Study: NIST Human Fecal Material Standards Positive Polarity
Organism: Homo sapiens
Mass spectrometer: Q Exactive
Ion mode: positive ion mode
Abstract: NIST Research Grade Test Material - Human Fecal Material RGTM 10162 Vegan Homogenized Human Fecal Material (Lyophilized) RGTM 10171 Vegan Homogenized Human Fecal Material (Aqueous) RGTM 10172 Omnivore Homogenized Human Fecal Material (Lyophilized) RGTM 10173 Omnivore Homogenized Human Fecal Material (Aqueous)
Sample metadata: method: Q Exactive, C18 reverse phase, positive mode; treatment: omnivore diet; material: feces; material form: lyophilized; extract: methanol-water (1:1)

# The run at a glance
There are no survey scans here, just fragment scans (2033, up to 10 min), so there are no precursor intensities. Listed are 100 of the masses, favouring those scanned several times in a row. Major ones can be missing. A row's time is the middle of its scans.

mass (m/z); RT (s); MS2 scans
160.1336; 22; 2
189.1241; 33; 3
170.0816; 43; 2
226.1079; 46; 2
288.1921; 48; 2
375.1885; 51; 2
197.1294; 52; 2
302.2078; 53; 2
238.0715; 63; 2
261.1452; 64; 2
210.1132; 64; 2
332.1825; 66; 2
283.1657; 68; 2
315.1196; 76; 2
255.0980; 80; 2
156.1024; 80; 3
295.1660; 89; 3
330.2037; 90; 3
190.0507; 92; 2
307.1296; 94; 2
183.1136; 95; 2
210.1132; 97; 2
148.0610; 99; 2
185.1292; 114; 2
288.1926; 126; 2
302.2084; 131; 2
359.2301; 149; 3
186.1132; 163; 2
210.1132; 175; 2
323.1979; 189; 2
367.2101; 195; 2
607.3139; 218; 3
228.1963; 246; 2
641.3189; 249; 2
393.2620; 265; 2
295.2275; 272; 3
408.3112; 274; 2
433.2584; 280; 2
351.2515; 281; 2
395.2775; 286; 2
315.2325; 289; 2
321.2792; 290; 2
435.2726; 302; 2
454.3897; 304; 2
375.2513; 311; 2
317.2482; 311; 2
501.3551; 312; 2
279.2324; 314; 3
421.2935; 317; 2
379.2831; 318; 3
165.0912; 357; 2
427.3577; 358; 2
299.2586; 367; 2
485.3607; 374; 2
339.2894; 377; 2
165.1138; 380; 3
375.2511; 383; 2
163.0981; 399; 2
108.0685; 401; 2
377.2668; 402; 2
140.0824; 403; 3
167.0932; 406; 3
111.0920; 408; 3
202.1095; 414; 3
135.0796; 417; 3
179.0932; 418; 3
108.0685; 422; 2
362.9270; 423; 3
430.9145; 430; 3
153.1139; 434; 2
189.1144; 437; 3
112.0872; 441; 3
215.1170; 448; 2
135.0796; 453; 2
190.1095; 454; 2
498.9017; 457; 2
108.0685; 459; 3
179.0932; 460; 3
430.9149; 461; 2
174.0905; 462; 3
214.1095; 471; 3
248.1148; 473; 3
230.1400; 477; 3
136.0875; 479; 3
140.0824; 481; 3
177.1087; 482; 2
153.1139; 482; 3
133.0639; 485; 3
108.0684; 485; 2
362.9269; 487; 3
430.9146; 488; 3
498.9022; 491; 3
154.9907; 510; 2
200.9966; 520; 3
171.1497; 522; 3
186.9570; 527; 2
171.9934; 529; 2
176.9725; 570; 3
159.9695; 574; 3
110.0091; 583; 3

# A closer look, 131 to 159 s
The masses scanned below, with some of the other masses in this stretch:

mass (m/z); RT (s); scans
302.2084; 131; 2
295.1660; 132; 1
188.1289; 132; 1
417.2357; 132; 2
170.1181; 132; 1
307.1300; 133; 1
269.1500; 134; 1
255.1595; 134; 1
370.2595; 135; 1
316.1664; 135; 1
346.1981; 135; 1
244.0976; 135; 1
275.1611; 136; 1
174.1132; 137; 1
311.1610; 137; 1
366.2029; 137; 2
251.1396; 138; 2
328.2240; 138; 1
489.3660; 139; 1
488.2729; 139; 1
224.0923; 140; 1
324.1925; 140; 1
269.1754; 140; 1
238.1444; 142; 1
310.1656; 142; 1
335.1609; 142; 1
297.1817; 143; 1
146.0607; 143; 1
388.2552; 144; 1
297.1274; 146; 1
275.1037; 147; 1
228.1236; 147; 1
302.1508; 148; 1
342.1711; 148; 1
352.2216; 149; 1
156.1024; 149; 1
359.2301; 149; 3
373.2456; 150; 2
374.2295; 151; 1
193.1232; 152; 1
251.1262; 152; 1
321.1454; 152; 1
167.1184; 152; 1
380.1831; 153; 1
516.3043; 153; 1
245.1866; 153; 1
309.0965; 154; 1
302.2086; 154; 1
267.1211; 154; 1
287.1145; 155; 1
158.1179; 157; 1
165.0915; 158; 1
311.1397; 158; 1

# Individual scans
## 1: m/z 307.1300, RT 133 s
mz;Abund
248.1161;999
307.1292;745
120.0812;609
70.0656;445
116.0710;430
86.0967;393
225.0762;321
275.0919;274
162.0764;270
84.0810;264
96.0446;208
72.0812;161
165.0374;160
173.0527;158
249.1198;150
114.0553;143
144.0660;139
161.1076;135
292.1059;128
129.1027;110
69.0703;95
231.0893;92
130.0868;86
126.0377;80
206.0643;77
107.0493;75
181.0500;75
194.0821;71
Ion formula probably C15H19N2O5+. This ion alone may not settle the call. Confidence 0.52.
Peak formulas, by exact mass: 69.0703 C5H9+; 70.0656 C4H8N+; 72.0812 C4H10N+; 84.0810 C5H10N+; 86.0967 C5H12N+; 96.0446 C5H6NO+; 107.0493 C7H7O+; 114.0553 C5H8NO2+ loss of C10H11NO3; 116.0710 C5H10NO2+ loss of C10H9NO3; 120.0812 C8H10N+ loss of C7H9NO5; 129.1027 C6H13N2O+ loss of C9H6O4; 130.0868 C6H12NO2+ loss of C9H7NO3; 144.0660 C6H10NO3+ loss of C9H9NO2; 161.1076 C10H13N2+ loss of C5H6O5; 162.0764 C6H12NO4+ loss of C9H7NO; 181.0500 C9H9O4+ loss of C6H10N2O; 194.0821 C10H12NO3+ loss of C5H7NO2; 225.0762 C11H13O5+ loss of C4H6N2; 248.1161 C13H16N2O3+•; 292.1059 C14H16N2O5+•; 307.1292 precursor

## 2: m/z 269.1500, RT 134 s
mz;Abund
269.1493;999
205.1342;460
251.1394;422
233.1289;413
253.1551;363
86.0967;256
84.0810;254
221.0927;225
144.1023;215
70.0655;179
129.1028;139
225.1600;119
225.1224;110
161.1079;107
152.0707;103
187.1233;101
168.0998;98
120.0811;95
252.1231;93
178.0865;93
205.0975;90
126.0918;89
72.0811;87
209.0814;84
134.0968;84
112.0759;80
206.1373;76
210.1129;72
Composition C13H21N2O4+; not identified further. Confidence 0.97.
Peak formulas, by exact mass: 70.0655 C4H8N+ loss of C9H13NO4; 72.0811 C4H10N+ loss of C9H11NO4; 84.0810 C5H10N+ loss of C8H11NO4; 86.0967 C5H12N+ loss of C8H9NO4; 112.0759 C6H10NO+ loss of C7H11NO3; 120.0811 C8H10N+ loss of C5H11NO4; 126.0918 C7H12NO+ loss of C6H9NO3; 129.1028 C6H13N2O+ loss of C7H8O3; 134.0968 C9H12N+ loss of C4H9NO4; 144.1023 C7H14NO2+ loss of C6H7NO2; 152.0707 C8H10NO2+ loss of C5H11NO2; 161.1079 C10H13N2+ loss of C3H8O4; 178.0865 C10H12NO2+ loss of C3H9NO2; 187.1233 C12H15N2+; 205.0975 C11H13N2O2+; 205.1342 C12H17N2O+ loss of CH2O2 + H2O; 209.0814 C11H13O4+ loss of C2H8N2; 210.1129 C11H16NO3+ loss of C2H5NO; 221.0927 C11H13N2O3+; 225.1600 C12H21N2O2+ loss of CO2; 233.1289 C13H17N2O2+ loss of 2 H2O; 251.1394 C13H19N2O3+ loss of H2O; 252.1231 C13H18NO4+ loss of NH3; 269.1493 precursor
Possible structures for C13H20N2O4 [M+H]+ (probability): Cc1ncc(CO)c(CNC(C(=O)O)C(C)C)c1O: 24%; not listed: 76%

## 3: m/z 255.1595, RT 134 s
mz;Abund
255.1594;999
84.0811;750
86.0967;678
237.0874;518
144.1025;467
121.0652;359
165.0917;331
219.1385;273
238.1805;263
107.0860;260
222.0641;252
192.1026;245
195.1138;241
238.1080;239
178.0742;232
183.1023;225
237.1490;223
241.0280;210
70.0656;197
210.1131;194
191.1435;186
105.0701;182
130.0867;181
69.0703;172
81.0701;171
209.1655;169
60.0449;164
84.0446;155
Precursor loses H2O to 237.1490, 2 H2O to 219.1385, CH2O2 + H2O to 191.1435. Small ions: 165.0917 C10H13O2+, 121.0652 C8H9O+, 107.0860 C8H11+, 105.0701 C8H9+, 86.0967 C5H12N+, 84.0811 C5H10N+, 81.0701 C6H9+, 70.0656 C4H8N+, 69.0703 C5H9+, 60.0449 C2H6NO+.

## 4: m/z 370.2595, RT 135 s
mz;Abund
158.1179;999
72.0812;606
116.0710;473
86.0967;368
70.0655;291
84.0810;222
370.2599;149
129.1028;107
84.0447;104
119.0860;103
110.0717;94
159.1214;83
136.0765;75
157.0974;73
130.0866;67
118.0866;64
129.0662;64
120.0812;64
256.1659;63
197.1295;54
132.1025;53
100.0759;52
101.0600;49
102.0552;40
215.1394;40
Ion formula probably C20H36NO5+. Confidence 0.76. Class: Carboxylic acids and derivatives.
Peak formulas, by exact mass: 70.0655 C4H8N+; 72.0812 C4H10N+; 84.0447 C4H6NO+; 84.0810 C5H10N+; 86.0967 C5H12N+; 100.0759 C5H10NO+; 101.0600 C5H9O2+; 102.0552 C4H8NO2+; 116.0710 C5H10NO2+; 118.0866 C5H12NO2+; 119.0860 C9H11+; 120.0812 C8H10N+; 130.0866 C6H12NO2+; 132.1025 C6H14NO2+; 136.0765 C8H10NO+; 158.1179 C8H16NO2+; 370.2599 precursor

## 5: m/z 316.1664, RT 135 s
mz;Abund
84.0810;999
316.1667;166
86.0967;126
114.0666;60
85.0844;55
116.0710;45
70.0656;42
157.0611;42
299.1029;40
Ion formula probably C17H22N3O3+. This ion alone may not settle the call. Confidence 0.87.
Peak formulas, by exact mass: 70.0656 C4H8N+; 84.0810 C5H10N+; 86.0967 C5H12N+; 114.0666 C4H8N3O+; 116.0710 C5H10NO2+; 157.0611 C6H9N2O3+ loss of C11H13N; 316.1667 precursor

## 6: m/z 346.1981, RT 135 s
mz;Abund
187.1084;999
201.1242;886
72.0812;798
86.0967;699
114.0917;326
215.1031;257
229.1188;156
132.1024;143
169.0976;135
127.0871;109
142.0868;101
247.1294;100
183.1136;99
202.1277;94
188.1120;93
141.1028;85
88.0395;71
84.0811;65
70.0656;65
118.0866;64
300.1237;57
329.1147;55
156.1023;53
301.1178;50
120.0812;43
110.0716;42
Likely formula C15H27N3O6 ([M+H]+, ion C15H28N3O6+). Confidence 0.97. Class: Polypeptides.
Peak formulas, by exact mass: 70.0656 C4H8N+; 72.0812 C4H10N+; 84.0811 C5H10N+; 86.0967 C5H12N+; 88.0395 C3H6NO2+; 110.0716 C5H8N3+; 114.0917 C6H12NO+; 118.0866 C5H12NO2+; 120.0812 C8H10N+; 127.0871 C6H11N2O+; 132.1024 C6H14NO2+; 141.1028 C7H13N2O+; 142.0868 C7H12NO2+; 156.1023 C8H14NO2+ loss of C7H14N2O4; 169.0976 C8H13N2O2+ loss of C7H15NO4; 183.1136 C9H15N2O2+ loss of C6H13NO4; 187.1084 C8H15N2O3+ loss of C7H13NO3; 201.1242 C9H17N2O3+ loss of C6H11NO3; 215.1031 C9H15N2O4+ loss of C6H13NO2; 229.1188 C10H17N2O4+ loss of C5H11NO2; 247.1294 C10H19N2O5+ loss of C5H9NO
Possible structures for C15H27N3O6 [M+H]+ (probability): Val-Asp-Ile, CCC(C)C(NC(=O)C(CC(=O)O)NC(=O)C(N)C(C)C)C(=O)O: 9%; Val-Asp-Leu, CC(C)CC(NC(=O)C(CC(=O)O)NC(=O)C(N)C(C)C)C(=O)O: 7%; not listed: 84%

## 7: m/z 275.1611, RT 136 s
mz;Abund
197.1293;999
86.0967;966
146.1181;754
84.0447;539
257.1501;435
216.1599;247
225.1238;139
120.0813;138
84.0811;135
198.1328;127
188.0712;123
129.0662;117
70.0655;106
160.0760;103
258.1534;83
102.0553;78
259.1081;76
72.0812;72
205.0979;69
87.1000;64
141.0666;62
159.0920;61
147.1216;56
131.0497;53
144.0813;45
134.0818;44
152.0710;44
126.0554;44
Likely formula C12H22N2O5 ([M+H]+, ion C12H23N2O5+). Confidence 0.99. Class: Carboxylic acids and derivatives.
Peak formulas, by exact mass: 70.0655 C4H8N+; 72.0812 C4H10N+; 84.0447 C4H6NO+ loss of C8H17NO4; 84.0811 C5H10N+ loss of C7H13NO5; 86.0967 C5H12N+ loss of C7H11NO5; 102.0553 C4H8NO2+ loss of C8H15NO3; 120.0813 C8H10N+; 126.0554 C6H8NO2+ loss of C6H15NO3; 129.0662 C5H9N2O2+ loss of C7H14O3; 131.0497 C9H7O+; 134.0818 C5H12NO3+ loss of C7H11NO2; 141.0666 C6H9N2O2+ loss of C6H14O3; 144.0813 C10H10N+; 146.1181 C7H16NO2+ loss of C5H7NO3; 159.0920 C10H11N2+; 160.0760 C10H10NO+; 197.1293 C10H17N2O2+ loss of C2H6O3; 205.0979 C11H13N2O2+; 216.1599 C11H22NO3+ loss of CHNO2; 225.1238 C11H17N2O3+; 257.1501 C12H21N2O4+ loss of H2O
Possible structures for C12H22N2O5 [M+H]+ (probability): COC(=O)C(CC(C)C)NC(=O)C(N)CCC(=O)O (in silico): 18%; not listed: 82%

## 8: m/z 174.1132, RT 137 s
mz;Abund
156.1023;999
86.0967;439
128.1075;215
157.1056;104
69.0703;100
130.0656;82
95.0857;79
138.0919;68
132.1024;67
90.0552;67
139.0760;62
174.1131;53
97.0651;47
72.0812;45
Likely formula C8H15NO3 ([M+H]+, ion C8H16NO3+). Confidence 0.96.
Peak formulas, by exact mass: 69.0703 C5H9+ loss of C3H7NO3; 72.0812 C4H10N+ loss of C4H6O3; 86.0967 C5H12N+ loss of C3H4O3; 90.0552 C3H8NO2+ loss of C5H8O; 95.0857 C7H11+ loss of CH5NO3; 97.0651 C6H9O+ loss of C2H7NO2; 128.1075 C7H14NO+ loss of CH2O2; 132.1024 C6H14NO2+ loss of C2H2O; 138.0919 C8H12NO+ loss of 2 H2O; 139.0760 C8H11O2+ loss of H2O + NH3; 156.1023 C8H14NO2+ loss of H2O; 174.1131 precursor
Possible structures for C8H15NO3 [M+H]+ (probability): N-acetyl-l-leucine, CC(=O)NC(CC(C)C)C(=O)O: 8%; acetyl (2S,3S)-2-amino-3-methylpentanoate, CCC(C)C(N)C(=O)OC(C)=O: 4%; N-Acetyl-allo-isoleucine, CCC(C)C(NC(C)=O)C(=O)O: 4%; N-acetyl-d-norleucine, CCCCC(NC(C)=O)C(=O)O: 3%; not listed: 81%

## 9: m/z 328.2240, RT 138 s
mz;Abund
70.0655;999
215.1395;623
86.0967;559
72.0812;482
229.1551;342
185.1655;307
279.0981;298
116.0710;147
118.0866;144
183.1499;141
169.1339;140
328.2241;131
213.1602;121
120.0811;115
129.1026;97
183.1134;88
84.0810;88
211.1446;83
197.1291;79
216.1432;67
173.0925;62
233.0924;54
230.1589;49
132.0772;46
Likely formula C16H29N3O4 ([M+H]+, ion C16H30N3O4+). Confidence 0.96.
Peak formulas, by exact mass: 70.0655 C4H8N+; 72.0812 C4H10N+; 84.0810 C5H10N+; 86.0967 C5H12N+; 116.0710 C5H10NO2+; 118.0866 C5H12NO2+; 120.0811 C8H10N+; 129.1026 C6H13N2O+ loss of C10H17NO3; 132.0772 C4H10N3O2+ loss of C12H20O2; 169.1339 C9H17N2O+ loss of C7H13NO3; 173.0925 C7H13N2O3+ loss of C9H17NO; 183.1134 C9H15N2O2+ loss of C7H15NO2; 183.1499 C10H19N2O+ loss of C6H11NO3; 185.1655 C10H21N2O+ loss of C6H9NO3; 197.1291 C10H17N2O2+ loss of C6H13NO2; 211.1446 C11H19N2O2+ loss of C5H11NO2; 213.1602 C11H21N2O2+ loss of C5H9NO2; 215.1395 C10H19N2O3+ loss of C6H11NO; 229.1551 C11H21N2O3+ loss of C5H9NO; 328.2241 precursor
Possible structures for C16H29N3O4 [M+H]+ (probability): Ile-Pro-Val, CCC(C)C(N)C(=O)N1CCCC1C(=O)NC(C(=O)O)C(C)C: 28%; Leu-Pro-Val, CC(C)CC(N)C(=O)N1CCCC1C(=O)NC(C(=O)O)C(C)C: 10%; CCC(C)C(NC(=O)C1CCCN1C(=O)C(N)C(C)C)C(=O)O: 3%; not listed: 59%

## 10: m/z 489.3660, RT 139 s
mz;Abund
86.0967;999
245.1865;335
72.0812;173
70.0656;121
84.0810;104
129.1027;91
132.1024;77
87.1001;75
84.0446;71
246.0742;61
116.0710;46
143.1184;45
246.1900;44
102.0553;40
Composition C24H49N4O6+; not identified further. Confidence 0.98. Class: Carboxylic acids and derivatives.
Peak formulas, by exact mass: 70.0656 C4H8N+; 72.0812 C4H10N+; 84.0446 C4H6NO+; 84.0810 C5H10N+; 86.0967 C5H12N+; 102.0553 C4H8NO2+; 116.0710 C5H10NO2+; 129.1027 C6H13N2O+; 132.1024 C6H14NO2+; 143.1184 C7H15N2O+; 245.1865 C12H25N2O3+
Possible structures for C12H24N2O3 [2M+H]+ (probability): H-Leu-Ile-OH, CCC(C)C(NC(=O)C(N)CC(C)C)C(=O)O: 27%; Leucylleucine, CC(C)CC(N)C(=O)NC(CC(C)C)C(=O)O: 13%; Isoleucylisoleucine, CCC(C)C(N)C(=O)NC(C(=O)O)C(C)CC: 11%; H-Ile-Leu-OH, CCC(C)C(N)C(=O)NC(CC(C)C)C(=O)O: 9%; not listed: 40%

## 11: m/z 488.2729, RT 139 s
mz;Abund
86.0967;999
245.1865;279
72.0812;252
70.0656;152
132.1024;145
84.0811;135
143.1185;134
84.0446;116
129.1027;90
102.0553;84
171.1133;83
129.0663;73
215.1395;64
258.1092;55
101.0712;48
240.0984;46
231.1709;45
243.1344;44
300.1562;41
Likely formula C21H37N5O8 ([M+H]+, ion C21H38N5O8+). Confidence 0.93.
Peak formulas, by exact mass: 70.0656 C4H8N+; 72.0812 C4H10N+; 84.0446 C4H6NO+; 84.0811 C5H10N+; 86.0967 C5H12N+; 101.0712 C4H9N2O+; 102.0553 C4H8NO2+; 129.0663 C5H9N2O2+; 129.1027 C6H13N2O+; 132.1024 C6H14NO2+; 143.1185 C7H15N2O+; 171.1133 C8H15N2O2+; 215.1395 C10H19N2O3+; 231.1709 C11H23N2O3+; 240.0984 C10H14N3O4+; 243.1344 C11H19N2O4+; 245.1865 C12H25N2O3+; 258.1092 C10H16N3O5+; 300.1562 C13H22N3O5+ loss of C8H16N2O3

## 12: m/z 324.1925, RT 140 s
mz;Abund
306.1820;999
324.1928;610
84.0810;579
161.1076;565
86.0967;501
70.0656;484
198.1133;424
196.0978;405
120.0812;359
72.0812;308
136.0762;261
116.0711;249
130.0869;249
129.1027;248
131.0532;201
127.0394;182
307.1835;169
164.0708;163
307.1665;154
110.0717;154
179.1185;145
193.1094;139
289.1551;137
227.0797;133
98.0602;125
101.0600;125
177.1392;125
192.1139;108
Ion formula probably C16H26N3O4+. Confidence 0.89.
Peak formulas, by exact mass: 70.0656 C4H8N+; 72.0812 C4H10N+; 84.0810 C5H10N+; 86.0967 C5H12N+; 98.0602 C5H8NO+; 101.0600 C5H9O2+; 110.0717 C5H8N3+; 116.0711 C5H10NO2+; 120.0812 C8H10N+; 127.0394 C6H7O3+ loss of C10H19N3O; 129.1027 C6H13N2O+ loss of C10H13NO3; 130.0869 C6H12NO2+ loss of C10H14N2O2; 136.0762 C8H10NO+ loss of C8H16N2O3; 161.1076 C10H13N2+ loss of C6H13NO4; 164.0708 C9H10NO2+ loss of C7H16N2O2; 177.1392 C11H17N2+ loss of C5H9NO4; 179.1185 C10H15N2O+ loss of C6H11NO3; 192.1139 C10H14N3O+ loss of C6H12O3; 193.1094 C11H15NO2+•; 196.0978 C10H14NO3+ loss of C6H12N2O; 198.1133 C10H16NO3+ loss of C6H10N2O; 289.1551 C16H21N2O3+ loss of H2O + NH3; 306.1820 C16H24N3O3+ loss of H2O; 307.1665 C16H23N2O4+ loss of NH3; 324.1928 precursor

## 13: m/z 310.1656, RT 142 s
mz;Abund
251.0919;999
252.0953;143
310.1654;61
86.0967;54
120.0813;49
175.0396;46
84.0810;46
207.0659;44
C16H24NO5, [M]+: Sinapine or an isomer (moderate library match). COc1cc(C=CC(=O)OCC[N+](C)(C)C)cc(OC)c1O. Belongs to Phenylpropanoids and polyketides / Cinnamic acids and derivatives.
Peak formulas, by exact mass: 207.0659 C11H11O4+ loss of C5H13NO; 251.0919 C13H15O5+ loss of C3H9N; 310.1654 precursor

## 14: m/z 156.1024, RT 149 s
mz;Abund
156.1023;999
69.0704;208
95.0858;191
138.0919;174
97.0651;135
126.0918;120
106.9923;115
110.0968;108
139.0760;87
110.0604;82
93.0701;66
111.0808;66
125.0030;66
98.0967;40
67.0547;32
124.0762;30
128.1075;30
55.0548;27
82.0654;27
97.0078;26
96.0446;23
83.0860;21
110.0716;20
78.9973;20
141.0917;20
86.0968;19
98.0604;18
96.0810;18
Composition C8H14NO2+; not identified further. Confidence 0.99.
Peak formulas, by exact mass: 55.0548 C4H7+ loss of C4H7NO2; 67.0547 C5H7+ loss of C3H7NO2; 69.0704 C5H9+ loss of C3H5NO2; 82.0654 C5H8N+ loss of C3H6O2; 83.0860 C6H11+ loss of C2H3NO2; 86.0968 C5H12N+ loss of C3H2O2; 93.0701 C7H9+ loss of CH5NO2; 95.0858 C7H11+ loss of CH3NO2; 96.0446 C5H6NO+ loss of C3H8O; 96.0810 C6H10N+ loss of C2H4O2; 97.0651 C6H9O+ loss of C2H5NO; 98.0604 C5H8NO+ loss of C3H6O; 98.0967 C6H12N+ loss of C2H2O2; 110.0604 C6H8NO+ loss of C2H6O; 110.0968 C7H12N+ loss of CH2O2; 111.0808 C7H11O+ loss of CH3NO; 124.0762 C7H10NO+ loss of CH4O; 126.0918 C7H12NO+ loss of CH2O; 128.1075 C7H14NO+ loss of CO; 138.0919 C8H12NO+ loss of H2O; 139.0760 C8H11O2+ loss of NH3; 156.1023 precursor

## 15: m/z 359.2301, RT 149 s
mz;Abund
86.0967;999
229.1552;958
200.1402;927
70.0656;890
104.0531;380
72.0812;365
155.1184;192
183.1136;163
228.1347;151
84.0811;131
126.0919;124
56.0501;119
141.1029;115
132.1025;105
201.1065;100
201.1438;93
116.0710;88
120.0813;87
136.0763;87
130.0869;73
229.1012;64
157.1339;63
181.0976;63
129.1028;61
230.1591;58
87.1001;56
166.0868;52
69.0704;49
Tentatively Asn-Leu-Ile, CCC(C)C(NC(=O)C(CC(C)C)NC(=O)C(N)CC(N)=O)C(=O)O or a related isomer (C16H30N4O5, [M+H]+). Confidence 0.51. Class: Polypeptides.
Peak formulas, by exact mass: 56.0501 C3H6N+; 69.0704 C5H9+; 70.0656 C4H8N+; 72.0812 C4H10N+; 84.0811 C5H10N+; 86.0967 C5H12N+; 116.0710 C5H10NO2+; 120.0813 C8H10N+; 126.0919 C7H12NO+; 129.1028 C6H13N2O+; 130.0869 C6H12NO2+; 132.1025 C6H14NO2+; 136.0763 C8H10NO+; 141.1029 C7H13N2O+; 155.1184 C8H15N2O+; 157.1339 C8H17N2O+; 166.0868 C9H12NO2+ loss of C7H19N3O3; 181.0976 C9H13N2O2+ loss of C7H18N2O3; 183.1136 C9H15N2O2+ loss of C7H16N2O3; 200.1402 C9H18N3O2+ loss of C7H13NO3; 228.1347 C10H18N3O3+ loss of C6H13NO2; 229.1552 C11H21N2O3+ loss of C5H10N2O2

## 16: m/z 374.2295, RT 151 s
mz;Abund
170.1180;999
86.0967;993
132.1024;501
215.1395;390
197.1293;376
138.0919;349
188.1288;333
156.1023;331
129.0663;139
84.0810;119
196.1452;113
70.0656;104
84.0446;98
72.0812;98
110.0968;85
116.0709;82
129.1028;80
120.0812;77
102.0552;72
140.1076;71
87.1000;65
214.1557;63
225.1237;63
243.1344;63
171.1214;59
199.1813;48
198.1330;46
Likely formula C17H31N3O6 ([M+H]+, ion C17H32N3O6+). Confidence 0.79.
Peak formulas, by exact mass: 70.0656 C4H8N+; 72.0812 C4H10N+; 84.0446 C4H6NO+; 84.0810 C5H10N+; 86.0967 C5H12N+; 102.0552 C4H8NO2+; 110.0968 C7H12N+; 116.0709 C5H10NO2+; 120.0812 C8H10N+; 129.0663 C5H9N2O2+; 129.1028 C6H13N2O+; 132.1024 C6H14NO2+; 138.0919 C8H12NO+; 140.1076 C8H14NO+; 156.1023 C8H14NO2+; 170.1180 C9H16NO2+; 188.1288 C9H18NO3+ loss of C8H14N2O3; 196.1452 C10H18N3O+ loss of C7H14O5; 197.1293 C10H17N2O2+ loss of C7H15NO4; 199.1813 C11H23N2O+ loss of C6H9NO5; 214.1557 C10H20N3O2+ loss of C7H12O4; 215.1395 C10H19N2O3+ loss of C7H13NO3; 225.1237 C11H17N2O3+ loss of C6H15NO3; 243.1344 C11H19N2O4+ loss of C6H13NO2
Possible structures for C17H31N3O6 [M+H]+ (probability): Leu-Glu-Leu, CC(C)CC(N)C(=O)NC(CCC(=O)O)C(=O)NC(CC(C)C)C(=O)O: 9%; Ile-Glu-Ile, CCC(C)C(N)C(=O)NC(CCC(=O)O)C(=O)NC(C(=O)O)C(C)CC: 7%; Leu-Glu-Ile, CCC(C)C(NC(=O)C(CCC(=O)O)NC(=O)C(N)CC(C)C)C(=O)O: 5%; Glu-Leu-Ile, CCC(C)C(NC(=O)C(CC(C)C)NC(=O)C(N)CCC(=O)O)C(=O)O: 4%; not listed: 75%

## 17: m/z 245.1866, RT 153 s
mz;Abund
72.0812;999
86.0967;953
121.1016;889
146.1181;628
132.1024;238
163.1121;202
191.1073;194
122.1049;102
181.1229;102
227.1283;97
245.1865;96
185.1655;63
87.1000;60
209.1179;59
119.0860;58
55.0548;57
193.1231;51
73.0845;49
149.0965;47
Likely formula C12H24N2O3 ([M+H]+, ion C12H25N2O3+). Confidence 0.97. Class: Carboxylic acids and derivatives.
Peak formulas, by exact mass: 55.0548 C4H7+ loss of C8H18N2O3; 72.0812 C4H10N+ loss of C8H15NO3; 86.0967 C5H12N+ loss of C7H13NO3; 119.0860 C9H11+; 121.1016 C9H13+; 132.1024 C6H14NO2+ loss of C6H11NO; 146.1181 C7H16NO2+ loss of C5H9NO; 149.0965 C10H13O+; 163.1121 C11H15O+; 181.1229 C11H17O2+; 185.1655 C10H21N2O+ loss of C2H4O2; 245.1865 precursor
Possible structures for C12H24N2O3 [M+H]+ (probability): COC(=O)C(CC(C)C)NC(=O)C(N)C(C)C: 11%; not listed: 89%

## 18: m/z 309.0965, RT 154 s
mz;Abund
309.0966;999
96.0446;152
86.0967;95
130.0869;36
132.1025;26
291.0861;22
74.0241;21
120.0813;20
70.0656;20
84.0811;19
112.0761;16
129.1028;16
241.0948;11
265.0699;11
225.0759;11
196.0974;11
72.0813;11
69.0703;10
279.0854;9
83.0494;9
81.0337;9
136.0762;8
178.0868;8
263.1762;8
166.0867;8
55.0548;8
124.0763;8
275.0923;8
[M+Na]+ of C14H14N4O3; best candidate, uncertain: 10-(2-hydroxyethyl)-7,8-dimethylbenzo[g]pteridine-2,4-dione, Cc1cc2nc3c(=O)[nH]c(=O)nc-3n(CCO)c2cc1C. This ion alone may not settle the call. Confidence 0.59.
Peak formulas, by exact mass: 55.0548 C4H7+; 69.0703 C5H9+; 70.0656 C4H8N+; 72.0813 C4H10N+; 74.0241 C2H4NO2+; 81.0337 C5H5O+; 83.0494 C5H7O+; 84.0811 C5H10N+; 96.0446 C5H6NO+; 112.0761 C6H10NO+ loss of C8H4N3NaO2; 120.0813 C8H10N+ loss of C6H4N3NaO3; 124.0763 C7H10NO+ loss of C7H4N3NaO2; 136.0762 C8H10NO+ loss of C6H4N3NaO2; 166.0867 C9H12NO2+ loss of C5H2N3NaO; 178.0868 C10H12NO2+ loss of C4H2N3NaO; 225.0759 C10H10N4NaO+ loss of C4H4O2; 241.0948 C12H14N2NaO2+ loss of C2N2O; 265.0699 C12H10N4NaO2+ loss of C2H4O; 279.0854 C13H12N4NaO2+ loss of CH2O; 291.0861 C14H12N4NaO2+ loss of H2O; 309.0966 precursor

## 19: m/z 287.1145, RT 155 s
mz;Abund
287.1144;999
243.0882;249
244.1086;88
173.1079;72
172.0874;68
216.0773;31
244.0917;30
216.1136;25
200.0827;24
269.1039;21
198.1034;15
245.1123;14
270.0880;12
Appears at about the same time as scan 18, and the two masses fit one molecule, C14H14N4O3, as [M+Na]+ there and [M+H]+ here. The ion is then C14H15N4O3+.
Peak formulas, by exact mass: 172.0874 C10H10N3+ loss of C4H5NO3; 173.1079 C11H13N2+ loss of C3H2N2O3; 198.1034 C12H12N3+ loss of C2H3NO3; 200.0827 C11H10N3O+ loss of C3H5NO2; 216.0773 C11H10N3O2+ loss of C3H5NO; 216.1136 C12H14N3O+ loss of C2HNO2; 243.0882 C12H11N4O2+ loss of C2H4O; 244.1086 C13H14N3O2+ loss of HNCO; 269.1039 C14H13N4O2+ loss of H2O; 270.0880 C14H12N3O3+ loss of NH3; 287.1144 precursor

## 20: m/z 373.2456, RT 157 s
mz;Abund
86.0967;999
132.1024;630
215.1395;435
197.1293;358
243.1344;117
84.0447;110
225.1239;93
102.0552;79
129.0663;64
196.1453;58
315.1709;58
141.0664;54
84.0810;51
Tentatively Gln-Leu-Ile, CCC(C)C(NC(=O)C(CC(C)C)NC(=O)C(N)CCC(N)=O)C(=O)O or a related isomer (C17H32N4O5, [M+H]+). Confidence 0.51. Class: Carboxylic acids and derivatives.
Peak formulas, by exact mass: 84.0447 C4H6NO+; 84.0810 C5H10N+; 86.0967 C5H12N+; 102.0552 C4H8NO2+; 129.0663 C5H9N2O2+; 132.1024 C6H14NO2+; 141.0664 C6H9N2O2+; 196.1453 C10H18N3O+ loss of C7H15NO4; 197.1293 C10H17N2O2+ loss of C7H16N2O3; 215.1395 C10H19N2O3+ loss of C7H14N2O2; 225.1239 C11H17N2O3+ loss of C6H16N2O2; 243.1344 C11H19N2O4+ loss of C6H14N2O

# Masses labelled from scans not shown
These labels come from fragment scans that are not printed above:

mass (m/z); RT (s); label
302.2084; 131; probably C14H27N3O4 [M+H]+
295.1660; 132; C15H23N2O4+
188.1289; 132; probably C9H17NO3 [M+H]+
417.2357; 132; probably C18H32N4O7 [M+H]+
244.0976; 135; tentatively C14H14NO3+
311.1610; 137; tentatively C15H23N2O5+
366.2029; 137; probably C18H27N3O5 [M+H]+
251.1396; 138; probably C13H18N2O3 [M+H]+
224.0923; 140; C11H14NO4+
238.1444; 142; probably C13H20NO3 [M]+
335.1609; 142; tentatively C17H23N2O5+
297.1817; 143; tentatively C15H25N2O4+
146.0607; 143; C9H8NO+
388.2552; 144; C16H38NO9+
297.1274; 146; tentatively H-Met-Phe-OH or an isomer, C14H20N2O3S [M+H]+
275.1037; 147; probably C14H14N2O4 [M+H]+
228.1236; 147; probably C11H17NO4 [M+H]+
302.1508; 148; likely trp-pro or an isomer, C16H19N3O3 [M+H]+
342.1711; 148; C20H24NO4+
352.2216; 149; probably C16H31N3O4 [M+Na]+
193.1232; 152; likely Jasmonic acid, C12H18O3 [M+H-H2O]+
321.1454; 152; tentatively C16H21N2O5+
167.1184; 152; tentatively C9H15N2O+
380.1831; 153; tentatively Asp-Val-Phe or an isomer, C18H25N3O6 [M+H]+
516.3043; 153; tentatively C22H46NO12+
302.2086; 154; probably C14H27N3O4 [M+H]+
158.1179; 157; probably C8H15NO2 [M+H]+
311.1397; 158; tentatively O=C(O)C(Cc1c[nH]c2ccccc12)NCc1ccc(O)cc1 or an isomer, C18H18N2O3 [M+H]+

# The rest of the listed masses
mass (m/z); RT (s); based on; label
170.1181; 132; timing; probably [M+H-H2O]+ of the molecule that gives 188.1289 (C9H17NO3)
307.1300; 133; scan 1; tentatively C15H19N2O5+
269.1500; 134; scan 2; C13H21N2O4+
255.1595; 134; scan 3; not assigned
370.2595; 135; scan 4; tentatively C20H36NO5+
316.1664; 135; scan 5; tentatively C17H22N3O3+
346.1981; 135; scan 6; probably C15H27N3O6 [M+H]+
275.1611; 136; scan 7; probably C12H22N2O5 [M+H]+
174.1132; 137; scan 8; probably C8H15NO3 [M+H]+
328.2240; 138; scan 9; probably C16H29N3O4 [M+H]+
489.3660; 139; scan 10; C24H49N4O6+
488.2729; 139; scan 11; probably C21H37N5O8 [M+H]+
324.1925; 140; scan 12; tentatively C16H26N3O4+
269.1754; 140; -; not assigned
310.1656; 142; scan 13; tentatively Sinapine or an isomer, C16H24NO5 [M]+
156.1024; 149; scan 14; C8H14NO2+
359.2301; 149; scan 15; tentatively Asn-Leu-Ile or an isomer, C16H30N4O5 [M+H]+
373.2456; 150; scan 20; tentatively Gln-Leu-Ile or an isomer, C17H32N4O5 [M+H]+
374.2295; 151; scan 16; probably C17H31N3O6 [M+H]+
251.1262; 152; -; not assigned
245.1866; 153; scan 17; probably C12H24N2O3 [M+H]+
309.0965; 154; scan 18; tentatively 10-(2-hydroxyethyl)-7,8-dimethylbenzo[g]pteridine-2,4-dione, C14H14N4O3 [M+Na]+
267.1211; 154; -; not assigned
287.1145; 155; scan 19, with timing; probably [M+H]+ of the molecule that gives 309.0965 (C14H14N4O3)
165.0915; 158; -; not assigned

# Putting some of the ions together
- At 132 s, 2 masses probably come from one molecule, C9H17NO3: 188.1289 [M+H]+ and 170.1181 [M+H-H2O]+.
- At 154 s, 2 masses probably come from one molecule, tentatively 10-(2-hydroxyethyl)-7,8-dimethylbenzo[g]pteridine-2,4-dione (C14H14N4O3): 309.0965 [M+Na]+ and 287.1145 [M+H]+.